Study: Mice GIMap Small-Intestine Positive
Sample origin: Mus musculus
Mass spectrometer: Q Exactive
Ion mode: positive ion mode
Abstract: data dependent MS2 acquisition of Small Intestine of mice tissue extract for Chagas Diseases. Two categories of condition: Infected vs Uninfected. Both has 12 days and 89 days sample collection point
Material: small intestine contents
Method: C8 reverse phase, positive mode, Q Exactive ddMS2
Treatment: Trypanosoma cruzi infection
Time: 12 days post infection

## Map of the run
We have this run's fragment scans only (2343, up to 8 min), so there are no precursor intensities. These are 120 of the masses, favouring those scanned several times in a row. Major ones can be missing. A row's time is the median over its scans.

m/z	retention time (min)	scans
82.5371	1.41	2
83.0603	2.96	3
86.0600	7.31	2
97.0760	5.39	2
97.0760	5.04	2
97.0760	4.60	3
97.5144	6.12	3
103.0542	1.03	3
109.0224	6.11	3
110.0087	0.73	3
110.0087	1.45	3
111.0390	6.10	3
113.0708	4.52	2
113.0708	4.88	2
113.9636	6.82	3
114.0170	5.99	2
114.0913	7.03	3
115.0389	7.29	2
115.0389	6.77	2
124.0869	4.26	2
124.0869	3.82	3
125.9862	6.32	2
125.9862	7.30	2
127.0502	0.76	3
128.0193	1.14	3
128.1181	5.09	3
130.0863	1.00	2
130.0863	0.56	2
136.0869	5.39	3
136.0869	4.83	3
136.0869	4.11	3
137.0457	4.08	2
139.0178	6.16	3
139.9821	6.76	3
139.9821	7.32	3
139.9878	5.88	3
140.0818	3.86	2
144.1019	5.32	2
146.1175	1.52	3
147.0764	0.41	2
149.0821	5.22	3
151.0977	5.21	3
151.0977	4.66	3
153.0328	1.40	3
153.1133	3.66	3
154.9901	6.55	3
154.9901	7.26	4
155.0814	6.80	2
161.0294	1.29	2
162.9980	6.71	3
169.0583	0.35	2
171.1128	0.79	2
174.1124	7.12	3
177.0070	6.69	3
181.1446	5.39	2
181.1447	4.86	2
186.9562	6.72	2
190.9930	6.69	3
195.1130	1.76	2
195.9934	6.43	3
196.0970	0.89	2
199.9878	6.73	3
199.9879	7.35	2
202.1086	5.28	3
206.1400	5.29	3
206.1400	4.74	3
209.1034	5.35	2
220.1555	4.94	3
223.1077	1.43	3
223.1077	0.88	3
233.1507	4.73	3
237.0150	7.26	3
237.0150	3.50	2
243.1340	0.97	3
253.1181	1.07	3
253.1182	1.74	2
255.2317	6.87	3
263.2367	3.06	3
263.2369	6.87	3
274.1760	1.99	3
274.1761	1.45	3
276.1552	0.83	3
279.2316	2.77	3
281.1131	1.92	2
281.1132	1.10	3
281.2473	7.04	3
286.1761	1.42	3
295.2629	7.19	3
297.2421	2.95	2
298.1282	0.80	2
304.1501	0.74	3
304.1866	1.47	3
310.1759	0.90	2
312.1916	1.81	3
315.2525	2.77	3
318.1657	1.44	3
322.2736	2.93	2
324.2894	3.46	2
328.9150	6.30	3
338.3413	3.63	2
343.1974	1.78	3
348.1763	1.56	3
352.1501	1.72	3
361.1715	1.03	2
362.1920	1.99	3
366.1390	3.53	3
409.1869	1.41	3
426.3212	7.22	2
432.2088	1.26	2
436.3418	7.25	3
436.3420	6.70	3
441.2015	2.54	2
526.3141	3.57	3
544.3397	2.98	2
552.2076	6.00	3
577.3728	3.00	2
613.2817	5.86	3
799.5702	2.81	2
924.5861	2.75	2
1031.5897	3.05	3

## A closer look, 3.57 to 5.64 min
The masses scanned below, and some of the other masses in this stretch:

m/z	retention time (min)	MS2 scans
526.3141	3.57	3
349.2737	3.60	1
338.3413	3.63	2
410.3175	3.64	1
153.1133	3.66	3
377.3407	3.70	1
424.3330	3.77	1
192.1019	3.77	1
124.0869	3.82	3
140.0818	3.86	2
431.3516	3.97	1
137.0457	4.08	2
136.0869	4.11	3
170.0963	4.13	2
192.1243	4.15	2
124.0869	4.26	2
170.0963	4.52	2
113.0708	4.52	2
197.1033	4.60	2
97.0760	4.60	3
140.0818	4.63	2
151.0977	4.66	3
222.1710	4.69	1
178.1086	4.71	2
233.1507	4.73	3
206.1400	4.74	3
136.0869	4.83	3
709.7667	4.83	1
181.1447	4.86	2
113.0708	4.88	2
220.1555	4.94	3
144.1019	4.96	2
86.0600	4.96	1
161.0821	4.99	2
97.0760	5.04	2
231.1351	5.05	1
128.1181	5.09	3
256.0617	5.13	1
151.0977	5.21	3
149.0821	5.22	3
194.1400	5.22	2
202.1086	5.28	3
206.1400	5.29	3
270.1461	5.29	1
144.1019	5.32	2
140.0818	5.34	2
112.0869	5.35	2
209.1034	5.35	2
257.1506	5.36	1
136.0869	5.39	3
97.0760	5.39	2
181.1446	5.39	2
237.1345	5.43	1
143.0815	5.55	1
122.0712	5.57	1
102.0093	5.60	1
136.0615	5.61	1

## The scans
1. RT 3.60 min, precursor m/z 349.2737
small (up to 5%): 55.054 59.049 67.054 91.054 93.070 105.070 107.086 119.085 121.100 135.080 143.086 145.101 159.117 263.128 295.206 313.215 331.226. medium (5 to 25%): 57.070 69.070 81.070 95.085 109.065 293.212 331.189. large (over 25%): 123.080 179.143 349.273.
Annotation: Ion formula C22H37O3+; adduct and structure open. Estimated probability 1.00.
Peak formulas, by exact mass: 55.054 C4H7+ | 57.070 C4H9+ | 59.049 C3H7O+ | 69.070 C5H9+ | 81.070 C6H9+ | 93.070 C7H9+ | 95.085 C7H11+ | 105.070 C8H9+ | 107.086 C8H11+ | 109.065 C7H9O+ | 119.085 C9H11+ | 123.080 C8H11O+ | 135.080 C9H11O+ | 179.143 C12H19O+ | 293.212 C18H29O3+ | 349.273 precursor

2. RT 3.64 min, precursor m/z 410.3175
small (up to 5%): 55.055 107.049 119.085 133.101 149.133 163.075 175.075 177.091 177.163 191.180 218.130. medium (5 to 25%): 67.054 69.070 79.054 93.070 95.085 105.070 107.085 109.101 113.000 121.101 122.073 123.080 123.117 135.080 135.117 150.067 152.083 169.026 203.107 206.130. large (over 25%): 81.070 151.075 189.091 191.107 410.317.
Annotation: Precursor ion composition C28H42O2+; no structure assigned.
Peak formulas, by exact mass: 55.055 C4H7+ | 67.054 C5H7+ | 69.070 C5H9+ | 79.054 C6H7+ | 81.070 C6H9+ | 93.070 C7H9+ | 95.085 C7H11+ | 105.070 C8H9+ | 107.049 C7H7O+ | 107.085 C8H11+ | 109.101 C8H13+ | 119.085 C9H11+ | 121.101 C9H13+ | 123.080 C8H11O+ | 123.117 C9H15+ | 133.101 C10H13+ | 135.080 C9H11O+ | 135.117 C10H15+ | 150.067 C9H10O2+• | 151.075 C9H11O2+ | 163.075 C10H11O2+ | 175.075 C11H11O2+ | 177.091 C11H13O2+ | 189.091 C12H13O2+ | 191.107 C12H15O2+ | 203.107 C13H15O2+ | 410.317 precursor

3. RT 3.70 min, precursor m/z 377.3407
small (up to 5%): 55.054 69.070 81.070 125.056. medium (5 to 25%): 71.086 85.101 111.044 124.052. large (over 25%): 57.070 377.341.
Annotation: [M+H]+ of C25H44O2; a weak lead is 5-Nonadecylresorcinol, CCCCCCCCCCCCCCCCCCCc1cc(O)cc(O)c1 or something close to it. Estimated probability 0.59. Likely class: Phenols.
Peak formulas, by exact mass: 57.070 C4H9+ | 69.070 C5H9+ | 71.086 C5H11+ | 85.101 C6H13+ | 111.044 C6H7O2+ | 124.052 C7H8O2+• | 377.341 precursor

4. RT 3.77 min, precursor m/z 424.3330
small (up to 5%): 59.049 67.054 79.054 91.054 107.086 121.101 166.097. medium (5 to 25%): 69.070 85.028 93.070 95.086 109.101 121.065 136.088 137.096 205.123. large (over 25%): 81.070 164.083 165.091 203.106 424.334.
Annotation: Formula only (level 4): ion C29H44O2+; adduct uncertain.
Peak formulas, by exact mass: 67.054 C5H7+ | 69.070 C5H9+ | 81.070 C6H9+ | 85.028 C4H5O2+ | 93.070 C7H9+ | 95.086 C7H11+ | 107.086 C8H11+ | 109.101 C8H13+ | 121.065 C8H9O+ | 136.088 C9H12O+• | 137.096 C9H13O+ | 164.083 C10H12O2+• | 165.091 C10H13O2+ | 203.106 C13H15O2+ | 205.123 C13H17O2+ | 424.334 precursor

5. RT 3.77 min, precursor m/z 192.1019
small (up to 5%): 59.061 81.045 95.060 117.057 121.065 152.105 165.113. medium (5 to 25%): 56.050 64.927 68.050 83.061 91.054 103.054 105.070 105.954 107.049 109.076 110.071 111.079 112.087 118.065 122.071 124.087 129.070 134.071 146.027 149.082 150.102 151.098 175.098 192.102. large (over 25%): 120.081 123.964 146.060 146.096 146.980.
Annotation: Ion formula C11H14NO2+; adduct and structure open. A better scan would help confirm this. Estimated probability 0.98.
Peak formulas, by exact mass: 56.050 C3H6N+ | 68.050 C4H6N+ | 91.054 C7H7+ | 103.054 C8H7+ | 105.070 C8H9+ | 107.049 C7H7O+ | 118.065 C8H8N+ | 120.081 C8H10N+ | 121.065 C8H9O+ | 129.070 C10H9+ | 146.060 C9H8NO+ | 146.096 C10H12N+ | 192.102 precursor

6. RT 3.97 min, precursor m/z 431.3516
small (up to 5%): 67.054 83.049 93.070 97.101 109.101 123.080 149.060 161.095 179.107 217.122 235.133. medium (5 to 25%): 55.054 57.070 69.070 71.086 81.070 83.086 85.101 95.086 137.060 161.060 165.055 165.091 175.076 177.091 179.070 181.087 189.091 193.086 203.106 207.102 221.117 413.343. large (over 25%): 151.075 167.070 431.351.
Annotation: Ion formula C28H47O3+; adduct and structure open. Estimated probability 0.99.
Peak formulas, by exact mass: 55.054 C4H7+ | 57.070 C4H9+ | 69.070 C5H9+ | 71.086 C5H11+ | 81.070 C6H9+ | 83.086 C6H11+ | 85.101 C6H13+ | 93.070 C7H9+ | 95.086 C7H11+ | 97.101 C7H13+ | 109.101 C8H13+ | 137.060 C8H9O2+ | 149.060 C9H9O2+ | 151.075 C9H11O2+ | 161.060 C10H9O2+ | 165.055 C9H9O3+ | 165.091 C10H13O2+ | 167.070 C9H11O3+ | 175.076 C11H11O2+ | 177.091 C11H13O2+ | 179.070 C10H11O3+ | 179.107 C11H15O2+ | 181.087 C10H13O3+ | 189.091 C12H13O2+ | 193.086 C11H13O3+ | 203.106 C13H15O2+ | 207.102 C12H15O3+ | 217.122 C14H17O2+ | 221.117 C13H17O3+ | 431.351 precursor

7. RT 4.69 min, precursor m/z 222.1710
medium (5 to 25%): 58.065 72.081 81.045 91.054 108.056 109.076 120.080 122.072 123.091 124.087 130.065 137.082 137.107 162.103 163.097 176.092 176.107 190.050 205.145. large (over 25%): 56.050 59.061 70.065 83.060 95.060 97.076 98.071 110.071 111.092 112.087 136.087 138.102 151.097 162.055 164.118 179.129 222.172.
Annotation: Ion C11H20N5+, likely [M+H]+ of C11H19N5; structure open. Estimated probability 0.82.
Peak formulas, by exact mass: 56.050 C3H6N+ | 58.065 C3H8N+ | 59.061 C2H7N2+ | 70.065 C4H8N+ | 72.081 C4H10N+ | 81.045 C4H5N2+ | 83.060 C4H7N2+ | 91.054 C7H7+ | 95.060 C5H7N2+ | 97.076 C5H9N2+ | 98.071 C4H8N3+ | 108.056 C5H6N3+ | 109.076 C6H9N2+ | 110.071 C5H8N3+ | 111.092 C6H11N2+ | 112.087 C5H10N3+ | 120.080 C8H10N+ | 122.072 C6H8N3+ | 123.091 C7H11N2+ | 124.087 C6H10N3+ | 136.087 C7H10N3+ | 137.082 C6H9N4+ | 137.107 C8H13N2+ | 138.102 C7H12N3+ | 151.097 C7H11N4+ | 162.103 C9H12N3+ | 163.097 C8H11N4+ | 164.118 C9H14N3+ | 176.107 C9H12N4+• | 179.129 C9H15N4+ | 205.145 C11H17N4+ | 222.172 precursor

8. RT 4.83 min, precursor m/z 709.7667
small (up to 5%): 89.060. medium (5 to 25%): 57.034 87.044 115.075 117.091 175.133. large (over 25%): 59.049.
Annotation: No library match. Formula: undetermined. Fragments with one fitting formula: 117.091 C6H13O2+, 115.075 C6H11O2+, 87.044 C4H7O2+, 59.049 C3H7O+, 57.034 C3H5O+.

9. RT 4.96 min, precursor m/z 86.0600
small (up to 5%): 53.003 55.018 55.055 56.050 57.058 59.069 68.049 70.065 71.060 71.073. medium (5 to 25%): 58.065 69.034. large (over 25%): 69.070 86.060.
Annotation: Ion C4H8NO+, likely [M+H]+ of C4H7NO; structure open. Estimated probability 0.97.
Peak formulas, by exact mass: 55.018 C3H3O+ | 56.050 C3H6N+ | 58.065 C3H8N+ | 68.049 C4H6N+ | 69.034 C4H5O+ | 86.060 precursor

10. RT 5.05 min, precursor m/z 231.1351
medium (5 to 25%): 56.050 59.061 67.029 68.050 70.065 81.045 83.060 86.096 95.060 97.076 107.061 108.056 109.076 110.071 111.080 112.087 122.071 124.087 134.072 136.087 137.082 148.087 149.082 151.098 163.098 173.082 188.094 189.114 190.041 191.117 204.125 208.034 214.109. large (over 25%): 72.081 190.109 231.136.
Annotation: Ion formula C11H15N6+; adduct and structure open. Another ion of the same compound would help confirm this. Estimated probability 0.97.
Peak formulas, by exact mass: 56.050 C3H6N+ | 59.061 C2H7N2+ | 67.029 C3H3N2+ | 68.050 C4H6N+ | 70.065 C4H8N+ | 72.081 C4H10N+ | 81.045 C4H5N2+ | 83.060 C4H7N2+ | 86.096 C5H12N+ | 95.060 C5H7N2+ | 97.076 C5H9N2+ | 107.061 C6H7N2+ | 108.056 C5H6N3+ | 109.076 C6H9N2+ | 110.071 C5H8N3+ | 112.087 C5H10N3+ | 122.071 C6H8N3+ | 124.087 C6H10N3+ | 134.072 C7H8N3+ | 136.087 C7H10N3+ | 137.082 C6H9N4+ | 148.087 C8H10N3+ | 149.082 C7H9N4+ | 151.098 C7H11N4+ | 163.098 C8H11N4+ | 173.082 C9H9N4+ | 188.094 C9H10N5+ | 189.114 C10H13N4+ | 190.109 C9H12N5+ | 191.117 C9H13N5+• | 204.125 C10H14N5+ | 214.109 C11H12N5+ | 231.136 precursor

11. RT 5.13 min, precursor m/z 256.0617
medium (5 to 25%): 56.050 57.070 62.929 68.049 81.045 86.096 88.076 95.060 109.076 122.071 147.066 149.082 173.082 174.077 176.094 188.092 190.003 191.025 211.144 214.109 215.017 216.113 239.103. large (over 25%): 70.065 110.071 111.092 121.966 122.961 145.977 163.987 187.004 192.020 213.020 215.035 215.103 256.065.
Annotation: Likely iron adduct ion: FeC8H16N4O2+. Estimated probability 0.88.

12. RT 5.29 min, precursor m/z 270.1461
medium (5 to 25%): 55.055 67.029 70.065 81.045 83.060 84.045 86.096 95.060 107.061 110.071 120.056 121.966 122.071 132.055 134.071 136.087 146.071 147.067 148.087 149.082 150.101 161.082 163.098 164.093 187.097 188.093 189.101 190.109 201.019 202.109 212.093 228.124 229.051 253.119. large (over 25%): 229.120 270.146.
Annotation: Ion formula C13H16N7+; adduct and structure open. Another ion of the same compound would help confirm this. Estimated probability 0.91.
Peak formulas, by exact mass: 55.055 C4H7+ | 67.029 C3H3N2+ | 70.065 C4H8N+ | 81.045 C4H5N2+ | 83.060 C4H7N2+ | 86.096 C5H12N+ | 95.060 C5H7N2+ | 107.061 C6H7N2+ | 110.071 C5H8N3+ | 120.056 C6H6N3+ | 122.071 C6H8N3+ | 132.055 C7H6N3+ | 134.071 C7H8N3+ | 136.087 C7H10N3+ | 146.071 C8H8N3+ | 147.067 C7H7N4+ | 148.087 C8H10N3+ | 149.082 C7H9N4+ | 161.082 C8H9N4+ | 163.098 C8H11N4+ | 164.093 C7H10N5+ | 187.097 C10H11N4+ | 188.093 C9H10N5+ | 189.101 C9H11N5+• | 190.109 C9H12N5+ | 202.109 C10H12N5+ | 212.093 C11H10N5+ | 228.124 C12H14N5+ | 229.120 C11H13N6+ | 253.119 C13H13N6+ | 270.146 precursor

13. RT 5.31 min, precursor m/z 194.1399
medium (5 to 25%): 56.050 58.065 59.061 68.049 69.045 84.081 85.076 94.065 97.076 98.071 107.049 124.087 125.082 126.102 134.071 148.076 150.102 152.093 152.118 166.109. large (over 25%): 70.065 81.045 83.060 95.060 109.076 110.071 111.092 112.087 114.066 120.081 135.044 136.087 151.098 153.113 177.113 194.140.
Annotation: Tentative composition C9H16N5+. Estimated probability 0.71.
Peak formulas, by exact mass: 56.050 C3H6N+ | 58.065 C3H8N+ | 59.061 C2H7N2+ | 68.049 C4H6N+ | 69.045 C3H5N2+ | 70.065 C4H8N+ | 81.045 C4H5N2+ | 83.060 C4H7N2+ | 84.081 C5H10N+ | 85.076 C4H9N2+ | 94.065 C6H8N+ | 95.060 C5H7N2+ | 97.076 C5H9N2+ | 98.071 C4H8N3+ | 109.076 C6H9N2+ | 110.071 C5H8N3+ | 111.092 C6H11N2+ | 112.087 C5H10N3+ | 124.087 C6H10N3+ | 125.082 C5H9N4+ | 126.102 C6H12N3+ | 134.071 C7H8N3+ | 136.087 C7H10N3+ | 150.102 C8H12N3+ | 151.098 C7H11N4+ | 152.093 C6H10N5+ | 152.118 C8H14N3+ | 153.113 C7H13N4+ | 166.109 C7H12N5+ | 194.140 precursor

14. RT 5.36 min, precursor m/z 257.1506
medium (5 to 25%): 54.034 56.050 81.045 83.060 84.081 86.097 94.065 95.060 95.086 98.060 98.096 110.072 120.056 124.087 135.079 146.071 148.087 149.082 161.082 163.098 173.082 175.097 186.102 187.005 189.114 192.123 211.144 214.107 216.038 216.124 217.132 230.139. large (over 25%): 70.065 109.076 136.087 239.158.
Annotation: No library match. Formula: undetermined. Fragments with one fitting formula: 173.082 C9H9N4+, 163.098 C8H11N4+, 161.082 C8H9N4+, 149.082 C7H9N4+, 148.087 C8H10N3+, 146.071 C8H8N3+, 136.087 C7H10N3+, 120.056 C6H6N3+, 110.072 C5H8N3+, 109.076 C6H9N2+, 98.096 C6H12N+, 98.060 C5H8NO+, 95.086 C7H11+, 95.060 C5H7N2+, 94.065 C6H8N+, 86.097 C5H12N+, 84.081 C5H10N+, 83.060 C4H7N2+, 81.045 C4H5N2+, 70.065 C4H8N+, 56.050 C3H6N+, 54.034 C3H4N+. Possible markers: 70.065 (proline immonium).

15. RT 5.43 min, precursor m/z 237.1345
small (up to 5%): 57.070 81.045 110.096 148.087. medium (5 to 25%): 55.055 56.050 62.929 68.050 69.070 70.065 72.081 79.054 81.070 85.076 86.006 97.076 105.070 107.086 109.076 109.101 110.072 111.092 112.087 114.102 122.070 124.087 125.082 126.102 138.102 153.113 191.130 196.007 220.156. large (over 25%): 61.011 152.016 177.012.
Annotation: Tentative composition C11H17N4O2+. Another ion of the same compound would help confirm this.

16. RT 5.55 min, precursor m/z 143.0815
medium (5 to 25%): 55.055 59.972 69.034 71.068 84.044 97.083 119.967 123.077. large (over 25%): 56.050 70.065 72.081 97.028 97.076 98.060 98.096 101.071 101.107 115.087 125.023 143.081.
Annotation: Ion formula C6H11N2O2+; adduct and structure open. Estimated probability 0.98.
Ranked candidates for C6H10N2O2 [M+H]+: Cyclo(-Ala-Ala), CC1NC(=O)C(C)NC1=O 0.11 | not listed 0.89
Peak formulas, by exact mass: 55.055 C4H7+ | 56.050 C3H6N+ | 69.034 C4H5O+ | 70.065 C4H8N+ | 72.081 C4H10N+ | 84.044 C4H6NO+ | 97.028 C5H5O2+ | 97.076 C5H9N2+ | 98.060 C5H8NO+ | 101.071 C4H9N2O+ | 115.087 C5H11N2O+ | 143.081 precursor

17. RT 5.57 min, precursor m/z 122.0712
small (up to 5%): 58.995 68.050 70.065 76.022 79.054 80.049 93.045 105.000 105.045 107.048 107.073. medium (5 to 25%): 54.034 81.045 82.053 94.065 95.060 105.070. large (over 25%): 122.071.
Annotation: Ion formula C6H8N3+; adduct and structure open. Estimated probability 1.00.
Peak formulas, by exact mass: 54.034 C3H4N+ | 68.050 C4H6N+ | 80.049 C5H6N+ | 81.045 C4H5N2+ | 93.045 C5H5N2+ | 95.060 C5H7N2+ | 105.045 C6H5N2+ | 122.071 precursor

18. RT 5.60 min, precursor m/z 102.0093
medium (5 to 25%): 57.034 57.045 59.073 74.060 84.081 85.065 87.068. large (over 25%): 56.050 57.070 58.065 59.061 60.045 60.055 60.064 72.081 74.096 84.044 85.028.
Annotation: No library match. Formula: undetermined.

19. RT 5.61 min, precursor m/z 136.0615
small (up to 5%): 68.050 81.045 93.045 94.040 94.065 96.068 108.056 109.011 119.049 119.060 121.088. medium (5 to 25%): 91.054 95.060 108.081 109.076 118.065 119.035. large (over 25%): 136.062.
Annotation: Ion formula C5H6N5+; adduct and structure open. A better scan would help confirm this.

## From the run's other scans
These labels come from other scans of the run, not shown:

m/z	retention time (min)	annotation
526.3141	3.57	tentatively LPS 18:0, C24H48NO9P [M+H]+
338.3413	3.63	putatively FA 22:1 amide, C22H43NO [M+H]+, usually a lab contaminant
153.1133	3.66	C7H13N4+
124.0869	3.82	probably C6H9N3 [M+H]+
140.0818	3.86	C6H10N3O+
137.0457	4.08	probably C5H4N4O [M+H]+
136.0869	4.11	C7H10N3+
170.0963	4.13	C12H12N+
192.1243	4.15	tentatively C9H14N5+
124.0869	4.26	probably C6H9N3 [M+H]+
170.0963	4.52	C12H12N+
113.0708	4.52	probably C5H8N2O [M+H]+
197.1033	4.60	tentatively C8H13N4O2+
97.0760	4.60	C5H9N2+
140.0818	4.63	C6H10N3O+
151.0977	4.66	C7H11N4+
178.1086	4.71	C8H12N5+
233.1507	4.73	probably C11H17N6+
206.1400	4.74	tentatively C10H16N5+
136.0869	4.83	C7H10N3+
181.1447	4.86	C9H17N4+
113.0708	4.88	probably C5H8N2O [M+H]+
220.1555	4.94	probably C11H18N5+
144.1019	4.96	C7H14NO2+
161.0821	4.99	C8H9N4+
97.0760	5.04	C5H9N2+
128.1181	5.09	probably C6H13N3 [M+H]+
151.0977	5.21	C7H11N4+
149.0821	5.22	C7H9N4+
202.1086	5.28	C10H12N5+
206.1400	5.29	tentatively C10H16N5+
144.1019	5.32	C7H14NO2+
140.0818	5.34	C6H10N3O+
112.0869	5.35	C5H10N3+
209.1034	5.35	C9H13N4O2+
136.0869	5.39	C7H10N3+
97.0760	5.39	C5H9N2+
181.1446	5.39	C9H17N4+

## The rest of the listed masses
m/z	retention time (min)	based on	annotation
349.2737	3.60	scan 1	C22H37O3+
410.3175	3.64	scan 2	C28H42O2+
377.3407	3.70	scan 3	tentatively 5-Nonadecylresorcinol or an isomer, C25H44O2 [M+H]+
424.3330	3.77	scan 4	C29H44O2+
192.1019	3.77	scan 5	probably C11H14NO2+
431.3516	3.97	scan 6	C28H47O3+
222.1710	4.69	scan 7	probably C11H19N5 [M+H]+
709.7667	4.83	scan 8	no label
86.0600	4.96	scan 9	probably C4H7NO [M+H]+
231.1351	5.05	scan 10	probably C11H15N6+
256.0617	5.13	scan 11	probably an iron adduct ion
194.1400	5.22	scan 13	tentatively C9H16N5+
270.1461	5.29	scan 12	probably C13H16N7+
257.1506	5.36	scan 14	no label
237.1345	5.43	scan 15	tentatively C11H17N4O2+
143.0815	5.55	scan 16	C6H11N2O2+
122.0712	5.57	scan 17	C6H8N3+
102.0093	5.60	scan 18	no label
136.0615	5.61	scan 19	probably C5H6N5+